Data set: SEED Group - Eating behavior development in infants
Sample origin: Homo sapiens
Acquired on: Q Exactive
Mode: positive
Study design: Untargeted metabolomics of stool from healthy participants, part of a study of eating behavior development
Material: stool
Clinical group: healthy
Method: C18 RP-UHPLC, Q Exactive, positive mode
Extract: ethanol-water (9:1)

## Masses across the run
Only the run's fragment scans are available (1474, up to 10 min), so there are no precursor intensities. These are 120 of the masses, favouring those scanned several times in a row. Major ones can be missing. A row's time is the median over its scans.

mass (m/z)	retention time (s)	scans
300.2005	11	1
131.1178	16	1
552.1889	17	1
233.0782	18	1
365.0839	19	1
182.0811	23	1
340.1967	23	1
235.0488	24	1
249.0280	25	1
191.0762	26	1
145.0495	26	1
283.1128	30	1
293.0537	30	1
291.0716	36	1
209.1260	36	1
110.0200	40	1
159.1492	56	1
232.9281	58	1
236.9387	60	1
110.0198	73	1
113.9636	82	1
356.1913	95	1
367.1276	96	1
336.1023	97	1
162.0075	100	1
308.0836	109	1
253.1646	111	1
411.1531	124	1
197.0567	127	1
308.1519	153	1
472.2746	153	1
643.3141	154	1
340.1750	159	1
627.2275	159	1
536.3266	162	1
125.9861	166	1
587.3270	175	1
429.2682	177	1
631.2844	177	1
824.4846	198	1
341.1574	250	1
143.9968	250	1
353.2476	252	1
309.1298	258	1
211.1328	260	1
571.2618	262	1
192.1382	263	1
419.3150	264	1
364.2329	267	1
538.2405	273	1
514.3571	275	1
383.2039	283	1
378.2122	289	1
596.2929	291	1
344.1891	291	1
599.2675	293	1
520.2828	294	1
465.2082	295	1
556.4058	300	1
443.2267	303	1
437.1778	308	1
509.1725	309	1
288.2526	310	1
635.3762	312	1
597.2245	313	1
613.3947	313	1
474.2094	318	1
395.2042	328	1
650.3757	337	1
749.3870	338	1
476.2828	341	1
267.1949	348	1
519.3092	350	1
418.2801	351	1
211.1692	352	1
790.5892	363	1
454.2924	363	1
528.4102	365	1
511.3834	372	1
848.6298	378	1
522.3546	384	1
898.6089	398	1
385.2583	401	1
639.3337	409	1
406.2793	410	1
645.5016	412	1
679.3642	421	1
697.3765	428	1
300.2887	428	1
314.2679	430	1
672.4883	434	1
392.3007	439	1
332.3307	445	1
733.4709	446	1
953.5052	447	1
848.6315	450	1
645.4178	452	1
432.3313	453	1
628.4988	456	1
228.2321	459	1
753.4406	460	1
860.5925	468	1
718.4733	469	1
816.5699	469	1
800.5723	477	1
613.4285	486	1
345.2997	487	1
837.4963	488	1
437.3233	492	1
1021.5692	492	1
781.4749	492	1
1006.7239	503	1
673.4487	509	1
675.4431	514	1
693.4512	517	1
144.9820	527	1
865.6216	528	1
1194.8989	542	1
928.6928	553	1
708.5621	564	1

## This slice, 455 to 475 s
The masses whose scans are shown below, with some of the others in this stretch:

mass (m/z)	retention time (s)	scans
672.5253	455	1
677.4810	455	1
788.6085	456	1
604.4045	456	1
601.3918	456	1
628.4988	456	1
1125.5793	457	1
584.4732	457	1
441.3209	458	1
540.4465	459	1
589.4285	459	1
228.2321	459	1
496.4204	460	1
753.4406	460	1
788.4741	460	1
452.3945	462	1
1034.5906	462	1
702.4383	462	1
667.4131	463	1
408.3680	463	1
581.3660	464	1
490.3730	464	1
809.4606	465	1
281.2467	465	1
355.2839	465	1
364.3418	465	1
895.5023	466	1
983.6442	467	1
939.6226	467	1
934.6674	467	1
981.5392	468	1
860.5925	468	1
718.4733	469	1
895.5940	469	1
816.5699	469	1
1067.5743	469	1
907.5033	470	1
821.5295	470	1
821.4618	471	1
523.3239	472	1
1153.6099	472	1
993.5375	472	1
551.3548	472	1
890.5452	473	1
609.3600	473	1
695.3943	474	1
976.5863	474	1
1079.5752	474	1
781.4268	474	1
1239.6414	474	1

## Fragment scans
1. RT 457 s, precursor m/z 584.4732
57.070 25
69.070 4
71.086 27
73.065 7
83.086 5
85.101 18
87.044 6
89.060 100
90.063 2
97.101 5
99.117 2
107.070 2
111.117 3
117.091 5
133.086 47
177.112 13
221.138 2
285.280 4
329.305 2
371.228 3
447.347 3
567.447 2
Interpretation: Assigned product ions: 89.060 C4H9O2+, 71.086 C5H11+, 57.070 C4H9+. Tentatively CCCCCCCCCCCCCCOCCOCCOCCOCCOCCOCCOCCOCCO or a related isomer (C30H62O9, [M+NH4]+).

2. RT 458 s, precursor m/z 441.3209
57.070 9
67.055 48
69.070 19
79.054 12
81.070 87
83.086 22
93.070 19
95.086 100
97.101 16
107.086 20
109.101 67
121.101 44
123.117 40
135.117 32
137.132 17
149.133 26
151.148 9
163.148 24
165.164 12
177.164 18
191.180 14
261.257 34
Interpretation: Assigned product ions: 109.101 C8H13+, 95.086 C7H11+, 81.070 C6H9+, 67.055 C5H7+. Ion formula probably C25H45O6+.

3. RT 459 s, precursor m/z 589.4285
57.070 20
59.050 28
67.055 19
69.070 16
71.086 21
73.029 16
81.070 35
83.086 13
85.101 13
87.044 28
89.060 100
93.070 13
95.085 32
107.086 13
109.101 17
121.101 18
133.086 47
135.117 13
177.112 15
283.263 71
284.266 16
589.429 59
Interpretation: Comes out with scan 1, and together they fit one molecule, C30H62O9, as [M+NH4]+ there and [M+Na]+ here. The ion is then C30H62NaO9+.

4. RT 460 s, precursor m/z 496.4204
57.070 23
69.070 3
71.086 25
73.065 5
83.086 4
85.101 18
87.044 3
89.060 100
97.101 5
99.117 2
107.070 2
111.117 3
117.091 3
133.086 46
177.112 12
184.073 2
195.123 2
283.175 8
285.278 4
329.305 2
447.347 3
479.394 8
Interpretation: Assigned ions: 71.086 C5H11+, 57.070 C4H9+. Tentatively 3,6,9,12,15,18-Hexaoxadotriacontan-1-ol, CCCCCCCCCCCCCCOCCOCCOCCOCCOCCOCCO or a related isomer (C26H54O7, [M+NH4]+). Class: Organooxygen compounds.

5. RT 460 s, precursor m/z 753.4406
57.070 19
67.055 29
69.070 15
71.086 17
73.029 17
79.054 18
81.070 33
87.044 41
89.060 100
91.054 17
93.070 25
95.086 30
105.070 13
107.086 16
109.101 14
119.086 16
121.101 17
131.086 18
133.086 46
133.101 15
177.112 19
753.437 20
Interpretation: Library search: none. Candidate ion formulas, none certain: C40H65O13+ 0.68. The first would be C40H64O13 as [M+H]+. Assuming C40H65O13+: peaks explained: 89.060 C4H9O2+, 87.044 C4H7O2+, 81.070 C6H9+.

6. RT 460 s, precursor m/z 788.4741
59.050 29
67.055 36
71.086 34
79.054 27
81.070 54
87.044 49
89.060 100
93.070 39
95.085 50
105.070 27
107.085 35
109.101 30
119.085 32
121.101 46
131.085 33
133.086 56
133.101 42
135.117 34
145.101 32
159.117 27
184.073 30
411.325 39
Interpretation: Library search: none. Formula: undetermined. Small ions: 95.085 C7H11+, 93.070 C7H9+, 89.060 C4H9O2+, 87.044 C4H7O2+, 81.070 C6H9+.

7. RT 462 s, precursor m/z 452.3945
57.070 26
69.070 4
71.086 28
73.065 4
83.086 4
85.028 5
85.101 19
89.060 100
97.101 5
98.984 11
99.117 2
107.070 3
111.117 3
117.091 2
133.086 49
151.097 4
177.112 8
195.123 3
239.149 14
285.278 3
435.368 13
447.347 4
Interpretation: Tentatively CCCCCCCCCCCCCCOCCOCCOCCOCCOCCO or a related isomer (C24H50O6, [M+NH4]+).

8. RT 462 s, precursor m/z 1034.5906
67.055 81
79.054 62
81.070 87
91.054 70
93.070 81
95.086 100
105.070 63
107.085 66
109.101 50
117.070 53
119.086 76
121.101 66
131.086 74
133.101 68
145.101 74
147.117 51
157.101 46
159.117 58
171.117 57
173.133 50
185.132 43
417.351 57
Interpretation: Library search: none. Formula: undetermined. Small ions: 119.086 C9H11+, 95.086 C7H11+, 93.070 C7H9+, 81.070 C6H9+, 67.055 C5H7+.

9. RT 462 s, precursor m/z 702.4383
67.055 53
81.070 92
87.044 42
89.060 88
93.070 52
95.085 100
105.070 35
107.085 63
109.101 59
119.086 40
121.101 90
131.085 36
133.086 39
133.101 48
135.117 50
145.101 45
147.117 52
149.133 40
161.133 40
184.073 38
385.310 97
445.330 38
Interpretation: Fragments: 107.085 C8H11+, 95.085 C7H11+, 81.070 C6H9+. C36H60O12, [M+NH4]+: CC(CC(O)C(O)C(C)(C)O)C1CCC2(C)C3CCC4C(C)(C(=O)OC5OC(CO)C(O)C(O)C5O)C(O)CC(O)C45CC35CCC12C or an isomer (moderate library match).

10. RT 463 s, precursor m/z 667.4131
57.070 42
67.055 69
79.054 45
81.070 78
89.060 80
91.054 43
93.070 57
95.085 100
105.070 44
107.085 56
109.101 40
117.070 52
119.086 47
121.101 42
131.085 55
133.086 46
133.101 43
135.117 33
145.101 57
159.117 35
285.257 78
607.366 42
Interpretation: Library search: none. Formula: undetermined. Small ions: 145.101 C11H13+, 95.085 C7H11+, 89.060 C4H9O2+, 81.070 C6H9+, 67.055 C5H7+.

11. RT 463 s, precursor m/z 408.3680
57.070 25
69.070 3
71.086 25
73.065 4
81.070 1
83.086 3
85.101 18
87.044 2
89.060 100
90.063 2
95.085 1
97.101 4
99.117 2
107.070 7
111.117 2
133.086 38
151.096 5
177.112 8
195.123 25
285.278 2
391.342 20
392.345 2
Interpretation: Tentatively 2-[2-[2-(2-tetradecoxyethoxy)ethoxy]ethoxy]ethanol, CCCCCCCCCCCCCCOCCOCCOCCOCCO or a related isomer (C22H46O5, [M+NH4]+). Class: Organooxygen compounds.

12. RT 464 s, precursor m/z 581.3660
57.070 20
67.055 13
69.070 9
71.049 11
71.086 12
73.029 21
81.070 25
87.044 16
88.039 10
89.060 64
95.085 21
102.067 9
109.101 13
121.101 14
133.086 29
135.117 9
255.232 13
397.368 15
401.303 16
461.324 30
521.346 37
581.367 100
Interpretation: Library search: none. Formula: undetermined. Precursor loses C2H4O2 to 521.346, C6H12O6 to 401.303. Small ions: 95.085 C7H11+, 89.060 C4H9O2+, 81.070 C6H9+, 73.029 C3H5O2+, 57.070 C4H9+.

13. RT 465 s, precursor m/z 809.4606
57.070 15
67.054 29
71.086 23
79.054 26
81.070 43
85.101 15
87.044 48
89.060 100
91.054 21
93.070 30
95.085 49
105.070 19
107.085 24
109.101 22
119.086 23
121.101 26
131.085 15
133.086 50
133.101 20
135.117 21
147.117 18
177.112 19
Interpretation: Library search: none. Formula: undetermined. Small ions: 95.085 C7H11+, 93.070 C7H9+, 89.060 C4H9O2+, 87.044 C4H7O2+, 81.070 C6H9+.

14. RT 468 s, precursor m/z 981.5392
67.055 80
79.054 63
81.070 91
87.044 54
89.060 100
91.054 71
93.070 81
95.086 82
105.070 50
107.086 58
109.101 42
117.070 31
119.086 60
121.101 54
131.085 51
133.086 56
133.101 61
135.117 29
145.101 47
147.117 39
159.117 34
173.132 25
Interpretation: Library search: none. Formula: undetermined. Small ions: 95.086 C7H11+, 93.070 C7H9+, 89.060 C4H9O2+, 81.070 C6H9+, 67.055 C5H7+.

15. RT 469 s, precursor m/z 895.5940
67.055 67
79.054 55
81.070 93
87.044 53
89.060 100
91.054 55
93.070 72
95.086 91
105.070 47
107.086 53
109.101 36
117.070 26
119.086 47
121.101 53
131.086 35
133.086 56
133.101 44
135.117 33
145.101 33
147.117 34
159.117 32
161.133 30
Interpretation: Tentatively CCCCCCCCCCCCCCCC(=O)OCCOCCOCCOCCOCCOCCOCCOCCOCCOCCOCCOCCOCCOCCO or a related isomer (C44H88O16, [M+Na]+). Another ion of the same compound would help confirm this.

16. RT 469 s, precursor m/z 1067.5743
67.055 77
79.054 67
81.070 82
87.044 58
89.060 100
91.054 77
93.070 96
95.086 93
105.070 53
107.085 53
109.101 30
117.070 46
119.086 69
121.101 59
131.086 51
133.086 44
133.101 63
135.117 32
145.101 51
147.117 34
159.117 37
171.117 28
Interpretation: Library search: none. Formula: undetermined. Small ions: 95.086 C7H11+, 93.070 C7H9+, 89.060 C4H9O2+, 81.070 C6H9+, 67.055 C5H7+.

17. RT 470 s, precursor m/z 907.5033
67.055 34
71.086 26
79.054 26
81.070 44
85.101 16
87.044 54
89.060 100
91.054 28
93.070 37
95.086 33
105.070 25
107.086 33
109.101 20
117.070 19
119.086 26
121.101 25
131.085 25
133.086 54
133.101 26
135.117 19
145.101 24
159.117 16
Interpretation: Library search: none. Formula: undetermined. Small ions: 93.070 C7H9+, 89.060 C4H9O2+, 87.044 C4H7O2+, 81.070 C6H9+, 67.055 C5H7+.

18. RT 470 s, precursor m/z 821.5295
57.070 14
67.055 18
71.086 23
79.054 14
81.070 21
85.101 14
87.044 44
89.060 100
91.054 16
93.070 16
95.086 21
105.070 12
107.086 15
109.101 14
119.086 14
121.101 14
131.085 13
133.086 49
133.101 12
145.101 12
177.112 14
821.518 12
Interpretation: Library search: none. Formula: undetermined. Small ions: 95.086 C7H11+, 89.060 C4H9O2+, 87.044 C4H7O2+, 81.070 C6H9+, 71.086 C5H11+.

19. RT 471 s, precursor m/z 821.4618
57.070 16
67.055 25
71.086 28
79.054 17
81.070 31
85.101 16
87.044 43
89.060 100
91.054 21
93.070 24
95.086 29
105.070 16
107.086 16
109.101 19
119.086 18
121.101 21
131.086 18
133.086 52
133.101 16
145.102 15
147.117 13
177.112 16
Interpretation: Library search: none. Formula: undetermined. Small ions: 95.086 C7H11+, 89.060 C4H9O2+, 87.044 C4H7O2+, 81.070 C6H9+, 71.086 C5H11+.

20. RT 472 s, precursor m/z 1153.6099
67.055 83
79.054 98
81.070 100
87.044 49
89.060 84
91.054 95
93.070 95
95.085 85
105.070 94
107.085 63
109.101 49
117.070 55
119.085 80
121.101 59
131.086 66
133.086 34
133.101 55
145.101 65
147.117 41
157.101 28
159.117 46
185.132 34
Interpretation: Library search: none. Formula: undetermined. Small ions: 105.070 C8H9+, 93.070 C7H9+, 91.054 C7H7+, 81.070 C6H9+, 79.054 C6H7+.

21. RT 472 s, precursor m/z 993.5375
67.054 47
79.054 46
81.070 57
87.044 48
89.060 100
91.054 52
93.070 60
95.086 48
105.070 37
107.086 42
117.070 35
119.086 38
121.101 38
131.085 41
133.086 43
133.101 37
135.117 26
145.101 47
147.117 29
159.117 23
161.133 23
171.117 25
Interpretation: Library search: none. Formula: undetermined. Small ions: 95.086 C7H11+, 93.070 C7H9+, 91.054 C7H7+, 89.060 C4H9O2+, 81.070 C6H9+.

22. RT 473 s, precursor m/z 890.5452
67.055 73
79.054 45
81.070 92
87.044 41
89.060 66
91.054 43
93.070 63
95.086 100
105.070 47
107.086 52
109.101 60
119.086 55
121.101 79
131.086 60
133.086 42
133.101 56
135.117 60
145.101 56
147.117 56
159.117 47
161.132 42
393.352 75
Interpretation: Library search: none. Formula: undetermined. Small ions: 95.086 C7H11+, 93.070 C7H9+, 89.060 C4H9O2+, 81.070 C6H9+, 67.055 C5H7+.

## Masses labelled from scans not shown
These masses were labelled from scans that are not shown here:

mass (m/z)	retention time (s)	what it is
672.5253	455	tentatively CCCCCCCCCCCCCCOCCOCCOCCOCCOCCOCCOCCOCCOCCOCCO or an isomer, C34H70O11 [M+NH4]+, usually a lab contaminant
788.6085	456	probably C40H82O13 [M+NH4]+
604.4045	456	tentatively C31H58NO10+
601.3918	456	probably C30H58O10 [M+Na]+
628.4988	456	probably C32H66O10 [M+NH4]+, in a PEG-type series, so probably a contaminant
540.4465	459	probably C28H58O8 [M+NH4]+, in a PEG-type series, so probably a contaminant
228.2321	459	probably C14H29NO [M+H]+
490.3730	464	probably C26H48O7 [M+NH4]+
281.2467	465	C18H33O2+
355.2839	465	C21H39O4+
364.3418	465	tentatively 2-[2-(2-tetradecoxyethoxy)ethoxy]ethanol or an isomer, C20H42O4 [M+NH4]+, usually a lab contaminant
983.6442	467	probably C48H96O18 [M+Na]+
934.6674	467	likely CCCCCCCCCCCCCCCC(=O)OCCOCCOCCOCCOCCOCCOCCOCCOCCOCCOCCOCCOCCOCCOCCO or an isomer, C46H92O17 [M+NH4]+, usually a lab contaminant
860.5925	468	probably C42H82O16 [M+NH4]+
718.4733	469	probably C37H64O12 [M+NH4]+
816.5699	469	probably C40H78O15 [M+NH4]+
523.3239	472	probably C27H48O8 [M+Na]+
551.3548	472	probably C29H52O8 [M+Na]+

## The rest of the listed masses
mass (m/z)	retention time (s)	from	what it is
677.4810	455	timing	probably [M+Na]+ of the molecule that gives 672.5253 (C34H70O11), usually a lab contaminant
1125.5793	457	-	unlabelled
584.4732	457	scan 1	tentatively CCCCCCCCCCCCCCOCCOCCOCCOCCOCCOCCOCCOCCO or an isomer, C30H62O9 [M+NH4]+, usually a lab contaminant
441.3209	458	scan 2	tentatively C25H45O6+
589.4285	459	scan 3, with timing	probably [M+Na]+ of the molecule that gives 584.4732 (tentatively CCCCCCCCCCCCCCOCCOCCOCCOCCOCCOCCOCCOCCO or an isomer), usually a lab contaminant
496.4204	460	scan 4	tentatively 3,6,9,12,15,18-Hexaoxadotriacontan-1-ol or an isomer, C26H54O7 [M+NH4]+, usually a lab contaminant
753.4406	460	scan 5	unlabelled
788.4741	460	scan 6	unlabelled
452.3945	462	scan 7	tentatively CCCCCCCCCCCCCCOCCOCCOCCOCCOCCO or an isomer, C24H50O6 [M+NH4]+, usually a lab contaminant
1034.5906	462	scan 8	unlabelled
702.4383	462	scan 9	tentatively CC(CC(O)C(O)C(C)(C)O)C1CCC2(C)C3CCC4C(C)(C(=O)OC5OC(CO)C(O)C(O)C5O)C(O)CC(O)C45CC35CCC12C or an isomer, C36H60O12 [M+NH4]+
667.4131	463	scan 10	unlabelled
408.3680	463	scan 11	tentatively 2-[2-[2-(2-tetradecoxyethoxy)ethoxy]ethoxy]ethanol or an isomer, C22H46O5 [M+NH4]+, usually a lab contaminant
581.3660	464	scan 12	unlabelled
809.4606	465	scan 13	unlabelled
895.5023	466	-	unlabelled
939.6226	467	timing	probably [M+Na]+ of the molecule that gives 934.6674 (C46H92O17), usually a lab contaminant
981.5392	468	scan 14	unlabelled
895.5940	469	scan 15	tentatively CCCCCCCCCCCCCCCC(=O)OCCOCCOCCOCCOCCOCCOCCOCCOCCOCCOCCOCCOCCOCCO or an isomer, C44H88O16 [M+Na]+, usually a lab contaminant
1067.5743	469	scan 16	unlabelled
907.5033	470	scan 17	unlabelled
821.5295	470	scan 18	unlabelled
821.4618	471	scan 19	unlabelled
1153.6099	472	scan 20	unlabelled
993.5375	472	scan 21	unlabelled
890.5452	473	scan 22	unlabelled
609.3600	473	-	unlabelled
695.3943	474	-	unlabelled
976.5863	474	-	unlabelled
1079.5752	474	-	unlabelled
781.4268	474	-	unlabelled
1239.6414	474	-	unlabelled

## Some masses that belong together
- At 455 s, 2 masses probably come from one molecule, tentatively CCCCCCCCCCCCCCOCCOCCOCCOCCOCCOCCOCCOCCOCCOCCO or an isomer (C34H70O11), usually a lab contaminant: 672.5253 [M+NH4]+ and 677.4810 [M+Na]+.
- At 457 s, 2 masses probably come from one molecule, tentatively CCCCCCCCCCCCCCOCCOCCOCCOCCOCCOCCOCCOCCO or an isomer (C30H62O9), usually a lab contaminant: 584.4732 [M+NH4]+ and 589.4285 [M+Na]+.
- At 467 s, 2 masses probably come from one molecule, likely CCCCCCCCCCCCCCCC(=O)OCCOCCOCCOCCOCCOCCOCCOCCOCCOCCOCCOCCOCCOCCOCCO or an isomer (C46H92O17), usually a lab contaminant: 934.6674 [M+NH4]+ and 939.6226 [M+Na]+.